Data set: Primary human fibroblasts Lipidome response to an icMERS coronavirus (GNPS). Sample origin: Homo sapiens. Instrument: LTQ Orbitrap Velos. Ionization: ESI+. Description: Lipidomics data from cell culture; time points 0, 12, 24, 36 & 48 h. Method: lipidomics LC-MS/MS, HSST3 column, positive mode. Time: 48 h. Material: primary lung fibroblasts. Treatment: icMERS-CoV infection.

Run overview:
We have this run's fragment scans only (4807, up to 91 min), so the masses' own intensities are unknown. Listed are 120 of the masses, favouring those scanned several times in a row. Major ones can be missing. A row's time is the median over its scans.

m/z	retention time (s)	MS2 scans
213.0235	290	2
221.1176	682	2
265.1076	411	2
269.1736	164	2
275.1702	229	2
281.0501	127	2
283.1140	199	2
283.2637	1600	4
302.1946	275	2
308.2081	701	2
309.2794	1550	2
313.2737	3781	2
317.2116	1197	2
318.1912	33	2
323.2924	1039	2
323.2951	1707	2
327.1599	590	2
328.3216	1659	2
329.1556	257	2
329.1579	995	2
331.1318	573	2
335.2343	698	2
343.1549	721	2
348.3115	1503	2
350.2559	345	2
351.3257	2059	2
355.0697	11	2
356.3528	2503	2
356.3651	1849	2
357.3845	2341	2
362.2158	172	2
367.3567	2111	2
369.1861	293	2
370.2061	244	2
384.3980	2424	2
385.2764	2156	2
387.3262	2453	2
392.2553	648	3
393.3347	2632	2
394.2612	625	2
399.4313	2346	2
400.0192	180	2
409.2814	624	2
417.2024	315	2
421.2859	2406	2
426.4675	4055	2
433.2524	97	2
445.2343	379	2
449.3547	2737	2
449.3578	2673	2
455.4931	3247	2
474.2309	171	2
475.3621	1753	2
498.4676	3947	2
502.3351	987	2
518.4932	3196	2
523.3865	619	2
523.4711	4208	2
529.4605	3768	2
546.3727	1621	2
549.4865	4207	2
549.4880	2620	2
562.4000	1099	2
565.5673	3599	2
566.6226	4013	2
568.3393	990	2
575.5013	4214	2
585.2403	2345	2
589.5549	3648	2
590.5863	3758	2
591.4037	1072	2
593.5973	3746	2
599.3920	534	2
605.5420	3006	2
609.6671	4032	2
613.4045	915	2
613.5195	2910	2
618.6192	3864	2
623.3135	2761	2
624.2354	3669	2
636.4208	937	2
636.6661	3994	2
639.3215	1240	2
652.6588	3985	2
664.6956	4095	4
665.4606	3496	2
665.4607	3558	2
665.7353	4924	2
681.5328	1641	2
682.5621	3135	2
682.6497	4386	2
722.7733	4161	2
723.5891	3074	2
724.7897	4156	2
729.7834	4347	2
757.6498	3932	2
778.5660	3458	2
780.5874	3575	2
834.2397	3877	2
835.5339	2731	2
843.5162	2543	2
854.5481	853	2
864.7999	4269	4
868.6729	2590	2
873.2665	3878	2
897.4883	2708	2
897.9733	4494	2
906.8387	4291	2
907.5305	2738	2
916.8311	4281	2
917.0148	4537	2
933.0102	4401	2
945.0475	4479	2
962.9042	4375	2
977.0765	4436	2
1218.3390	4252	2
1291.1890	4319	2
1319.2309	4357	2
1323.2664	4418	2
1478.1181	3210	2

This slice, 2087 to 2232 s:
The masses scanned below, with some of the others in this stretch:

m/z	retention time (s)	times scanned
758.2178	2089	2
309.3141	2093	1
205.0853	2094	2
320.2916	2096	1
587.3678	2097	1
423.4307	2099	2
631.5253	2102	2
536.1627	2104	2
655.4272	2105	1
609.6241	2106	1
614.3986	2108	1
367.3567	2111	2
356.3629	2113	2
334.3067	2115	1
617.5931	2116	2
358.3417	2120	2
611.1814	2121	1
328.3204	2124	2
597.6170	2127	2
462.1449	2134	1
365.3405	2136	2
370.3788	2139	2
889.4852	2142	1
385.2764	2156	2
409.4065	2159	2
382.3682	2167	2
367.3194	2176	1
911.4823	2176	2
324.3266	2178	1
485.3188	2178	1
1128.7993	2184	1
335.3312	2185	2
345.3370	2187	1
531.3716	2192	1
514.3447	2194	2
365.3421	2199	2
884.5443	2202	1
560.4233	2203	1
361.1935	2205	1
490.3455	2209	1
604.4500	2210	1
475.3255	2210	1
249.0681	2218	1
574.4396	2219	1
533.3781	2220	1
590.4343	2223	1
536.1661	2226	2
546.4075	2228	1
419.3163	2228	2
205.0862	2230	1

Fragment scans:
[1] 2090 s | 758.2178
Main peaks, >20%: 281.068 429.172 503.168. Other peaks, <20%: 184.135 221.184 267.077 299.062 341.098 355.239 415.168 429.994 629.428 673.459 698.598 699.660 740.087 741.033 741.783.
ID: Likely siloxane background ion. A better scan would help confirm this. (p = 0.93)

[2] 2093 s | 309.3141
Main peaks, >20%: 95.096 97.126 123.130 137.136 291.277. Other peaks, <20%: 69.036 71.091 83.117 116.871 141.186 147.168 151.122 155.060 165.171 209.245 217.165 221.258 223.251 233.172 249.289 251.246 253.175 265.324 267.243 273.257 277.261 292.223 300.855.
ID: Best ion formula, uncertain: C21H41O+. A better scan would help confirm this.

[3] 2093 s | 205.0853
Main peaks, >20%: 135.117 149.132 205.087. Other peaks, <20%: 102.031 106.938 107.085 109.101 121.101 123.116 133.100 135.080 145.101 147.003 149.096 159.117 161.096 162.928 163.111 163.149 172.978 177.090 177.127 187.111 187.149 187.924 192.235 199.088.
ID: The ion is C12H13O3+. A better scan would help confirm this.

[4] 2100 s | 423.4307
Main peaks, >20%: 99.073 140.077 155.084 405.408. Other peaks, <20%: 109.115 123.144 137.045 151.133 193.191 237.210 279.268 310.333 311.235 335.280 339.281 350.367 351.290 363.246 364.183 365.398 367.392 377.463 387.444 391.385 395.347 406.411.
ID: Best ion formula, uncertain: C27H55N2O+. A better scan would help confirm this. Some main peaks are unassigned, so the spectrum may be mixed.

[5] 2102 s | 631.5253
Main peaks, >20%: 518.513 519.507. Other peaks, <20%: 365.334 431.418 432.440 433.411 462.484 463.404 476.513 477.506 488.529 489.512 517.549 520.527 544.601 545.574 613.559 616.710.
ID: Likely inorganic or metal-containing ion. A better scan would help confirm this. (p = 0.76)

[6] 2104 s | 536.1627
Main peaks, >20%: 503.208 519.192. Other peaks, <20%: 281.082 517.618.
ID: Likely siloxane background ion. A better scan would help confirm this. (p = 0.93)

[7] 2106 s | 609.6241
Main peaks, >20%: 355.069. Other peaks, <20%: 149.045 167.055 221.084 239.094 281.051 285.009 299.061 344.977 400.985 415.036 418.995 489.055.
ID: Likely siloxane background ion. (p = 0.95)

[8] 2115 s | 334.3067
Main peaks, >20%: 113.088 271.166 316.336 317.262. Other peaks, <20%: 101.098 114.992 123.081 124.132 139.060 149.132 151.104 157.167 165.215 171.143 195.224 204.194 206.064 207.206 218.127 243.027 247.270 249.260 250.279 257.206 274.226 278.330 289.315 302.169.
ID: Unassigned.

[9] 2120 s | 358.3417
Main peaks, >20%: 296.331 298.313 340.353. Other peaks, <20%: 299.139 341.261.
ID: Best ion formula, uncertain: C20H44N3O2+. A better scan would help confirm this.

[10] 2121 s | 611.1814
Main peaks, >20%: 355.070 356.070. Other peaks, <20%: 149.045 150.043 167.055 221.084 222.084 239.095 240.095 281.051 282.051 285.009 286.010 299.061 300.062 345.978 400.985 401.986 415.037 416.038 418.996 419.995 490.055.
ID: Likely siloxane background ion. (p = 0.95)

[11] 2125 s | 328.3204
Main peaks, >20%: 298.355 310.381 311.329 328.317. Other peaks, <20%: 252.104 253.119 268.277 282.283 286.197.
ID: The ion is C20H42NO2+. A better scan would help confirm this. Some main peaks are unassigned, so the spectrum may be mixed.

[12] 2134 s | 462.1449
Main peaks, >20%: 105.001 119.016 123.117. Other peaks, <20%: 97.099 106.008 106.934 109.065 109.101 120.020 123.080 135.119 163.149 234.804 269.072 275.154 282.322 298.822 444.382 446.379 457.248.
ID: Low-mass fragments fit 163.149 C12H19+, 123.117 C9H15+, 109.101 C8H13+.

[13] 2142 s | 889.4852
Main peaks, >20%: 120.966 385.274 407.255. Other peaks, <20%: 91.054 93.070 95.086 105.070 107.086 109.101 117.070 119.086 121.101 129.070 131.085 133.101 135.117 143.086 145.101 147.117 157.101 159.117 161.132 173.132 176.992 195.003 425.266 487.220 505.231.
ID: Low-mass fragments fit 145.101 C11H13+, 133.101 C10H13+, 131.085 C10H11+, 121.101 C9H13+, 119.086 C9H11+, 117.070 C9H9+, 107.086 C8H11+, 105.070 C8H9+, 95.086 C7H11+, 93.070 C7H9+, 91.054 C7H7+.

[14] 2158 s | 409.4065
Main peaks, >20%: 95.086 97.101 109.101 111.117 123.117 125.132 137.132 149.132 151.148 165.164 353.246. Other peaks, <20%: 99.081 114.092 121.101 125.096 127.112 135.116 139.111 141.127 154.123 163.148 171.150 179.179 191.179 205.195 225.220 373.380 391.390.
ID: Ion C27H53O2+, likely [M+H]+ of C27H52O2; structure open. (p = 0.94).
Peak assignments:
  95.086: C7H11+
  97.101: C7H13+
  99.081: C6H11O+
  109.101: C8H13+
  111.117: C8H15+
  121.101: C9H13+
  123.117: C9H15+
  125.096: C8H13O+
  125.132: C9H17+
  127.112: C8H15O+
  135.116: C10H15+
  137.132: C10H17+
  139.111: C9H15O+
  141.127: C9H17O+
  149.132: C11H17+
  151.148: C11H19+
  163.148: C12H19+
  165.164: C12H21+
  179.179: C13H23+
  191.179: C14H23+
  205.195: C15H25+
  225.220: C15H29O+ (loss of C12H24O)
  373.380: C27H49+ (loss of 2 H2O)

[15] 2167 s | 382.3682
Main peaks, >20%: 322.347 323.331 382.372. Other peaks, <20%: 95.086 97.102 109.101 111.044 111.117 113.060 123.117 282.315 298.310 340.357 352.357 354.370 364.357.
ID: Ion C24H48NO2+, likely [M+H]+ of C24H47NO2; structure open. (p = 0.94).
Peak assignments:
  282.315: C19H40N+ (loss of C5H8O2)
  322.347: C22H44N+ (loss of C2H4O2)
  323.331: C22H43O+ (loss of C2H5NO)
  352.357: C23H46NO+ (loss of CH2O)
  354.370: C23H48NO+ (loss of CO)
  364.357: C24H46NO+ (loss of H2O)
  382.372: C24H48NO2+ precursor

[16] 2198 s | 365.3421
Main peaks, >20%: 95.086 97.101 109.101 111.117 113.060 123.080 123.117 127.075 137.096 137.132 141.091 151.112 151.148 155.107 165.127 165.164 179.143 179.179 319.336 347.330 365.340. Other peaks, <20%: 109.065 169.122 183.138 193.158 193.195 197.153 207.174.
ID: The ion is C24H45O2+. (p = 0.96).
Peak assignments:
  95.086: C7H11+
  97.101: C7H13+
  109.065: C7H9O+
  109.101: C8H13+
  111.117: C8H15+
  113.060: C6H9O2+
  123.080: C8H11O+
  123.117: C9H15+
  127.075: C7H11O2+
  137.096: C9H13O+
  137.132: C10H17+
  141.091: C8H13O2+
  151.112: C10H15O+
  151.148: C11H19+
  155.107: C9H15O2+
  165.127: C11H17O+
  165.164: C12H21+
  169.122: C10H17O2+ (loss of C14H28)
  179.143: C12H19O+ (loss of C12H26O)
  179.179: C13H23+ (loss of C11H22O2)
  183.138: C11H19O2+ (loss of C13H26)
  193.158: C13H21O+ (loss of C11H24O)
  193.195: C14H25+ (loss of C10H20O2)
  197.153: C12H21O2+ (loss of C12H24)
  207.174: C14H23O+ (loss of C10H22O)
  319.336: C23H43+ (loss of CH2O2)
  347.330: C24H43O+ (loss of H2O)
  365.340: C24H45O2+ precursor

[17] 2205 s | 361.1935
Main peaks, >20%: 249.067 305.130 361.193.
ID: Best ion formula, uncertain: C21H30O3P+. (p = 0.63).
Peak assignments:
  249.067: C13H14O3P+ (loss of C8H16)
  305.130: C17H22O3P+ (loss of C4H8)
  361.193: C21H30O3P+ precursor
Possible structures for C21H29O3P [M+H]+ (probability):
  CC(C)(C)c1ccc(OP(C)(=O)Oc2ccc(C(C)(C)C)cc2)cc1 (19%)
  CC(C)(C)c1ccccc1OP(C)(=O)Oc1ccccc1C(C)(C)C (in silico) (3%)
  something else (78%)

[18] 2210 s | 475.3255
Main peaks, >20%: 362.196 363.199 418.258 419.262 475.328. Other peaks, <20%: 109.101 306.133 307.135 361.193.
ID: Losses from the precursor: C4H8 to 419.262. Formula candidates: C25H47O8+ 0.27.

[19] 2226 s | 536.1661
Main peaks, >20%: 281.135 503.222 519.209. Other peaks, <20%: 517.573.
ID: Likely siloxane background ion. A better scan would help confirm this. (p = 0.93)

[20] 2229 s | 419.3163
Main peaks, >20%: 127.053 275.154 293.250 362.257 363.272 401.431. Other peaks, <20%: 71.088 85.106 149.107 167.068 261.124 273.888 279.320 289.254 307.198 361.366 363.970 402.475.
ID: Best ion formula, uncertain: C26H43O4+. A better scan would help confirm this. Some main peaks are unassigned, so the spectrum may be mixed.

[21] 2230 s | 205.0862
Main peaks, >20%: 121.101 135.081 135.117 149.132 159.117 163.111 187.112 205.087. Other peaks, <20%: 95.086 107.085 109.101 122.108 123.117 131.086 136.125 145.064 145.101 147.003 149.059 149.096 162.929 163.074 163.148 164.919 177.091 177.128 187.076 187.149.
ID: The ion is C12H13O3+.

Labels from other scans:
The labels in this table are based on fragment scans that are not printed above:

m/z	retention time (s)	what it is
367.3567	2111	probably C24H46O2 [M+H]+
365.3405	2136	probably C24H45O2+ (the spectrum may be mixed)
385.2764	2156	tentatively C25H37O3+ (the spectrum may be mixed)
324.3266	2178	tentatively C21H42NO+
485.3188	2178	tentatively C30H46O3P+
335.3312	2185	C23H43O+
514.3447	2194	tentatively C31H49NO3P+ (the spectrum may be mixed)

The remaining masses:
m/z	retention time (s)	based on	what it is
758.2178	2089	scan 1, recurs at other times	probably a siloxane background ion (perhaps background, or a peak's tail)
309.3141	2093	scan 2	tentatively C21H41O+
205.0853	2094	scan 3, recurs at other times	probably C12H13O3+ (perhaps background, or a peak's tail)
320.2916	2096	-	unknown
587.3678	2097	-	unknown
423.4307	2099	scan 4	tentatively C27H55N2O+ (the spectrum may be mixed)
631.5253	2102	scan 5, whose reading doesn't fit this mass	unknown
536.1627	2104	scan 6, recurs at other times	probably a siloxane background ion (perhaps background, or a peak's tail)
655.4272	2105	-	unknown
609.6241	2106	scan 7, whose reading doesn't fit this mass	unknown
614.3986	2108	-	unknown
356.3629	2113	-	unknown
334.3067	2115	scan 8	unknown
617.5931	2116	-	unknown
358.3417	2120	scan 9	tentatively C20H44N3O2+
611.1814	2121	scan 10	probably a siloxane background ion
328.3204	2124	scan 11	probably C20H42NO2+ (the spectrum may be mixed)
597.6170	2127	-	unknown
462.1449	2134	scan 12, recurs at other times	unknown (perhaps background, or a peak's tail)
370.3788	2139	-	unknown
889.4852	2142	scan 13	unknown
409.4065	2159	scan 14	probably C27H52O2 [M+H]+
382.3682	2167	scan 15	probably C24H47NO2 [M+H]+
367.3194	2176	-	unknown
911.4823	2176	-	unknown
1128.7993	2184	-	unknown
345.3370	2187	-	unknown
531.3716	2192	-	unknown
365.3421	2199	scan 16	C24H45O2+
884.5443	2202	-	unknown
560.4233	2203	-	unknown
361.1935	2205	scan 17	tentatively C21H30O3P+
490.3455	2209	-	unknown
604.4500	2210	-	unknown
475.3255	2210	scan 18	unknown
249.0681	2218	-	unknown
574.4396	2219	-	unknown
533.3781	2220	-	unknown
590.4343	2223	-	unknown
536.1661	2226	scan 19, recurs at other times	probably a siloxane background ion (perhaps background, or a peak's tail)
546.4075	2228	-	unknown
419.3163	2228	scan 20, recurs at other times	tentatively C26H43O4+ (the spectrum may be mixed) (perhaps background, or a peak's tail)
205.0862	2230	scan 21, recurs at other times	probably C12H13O3+ (perhaps background, or a peak's tail)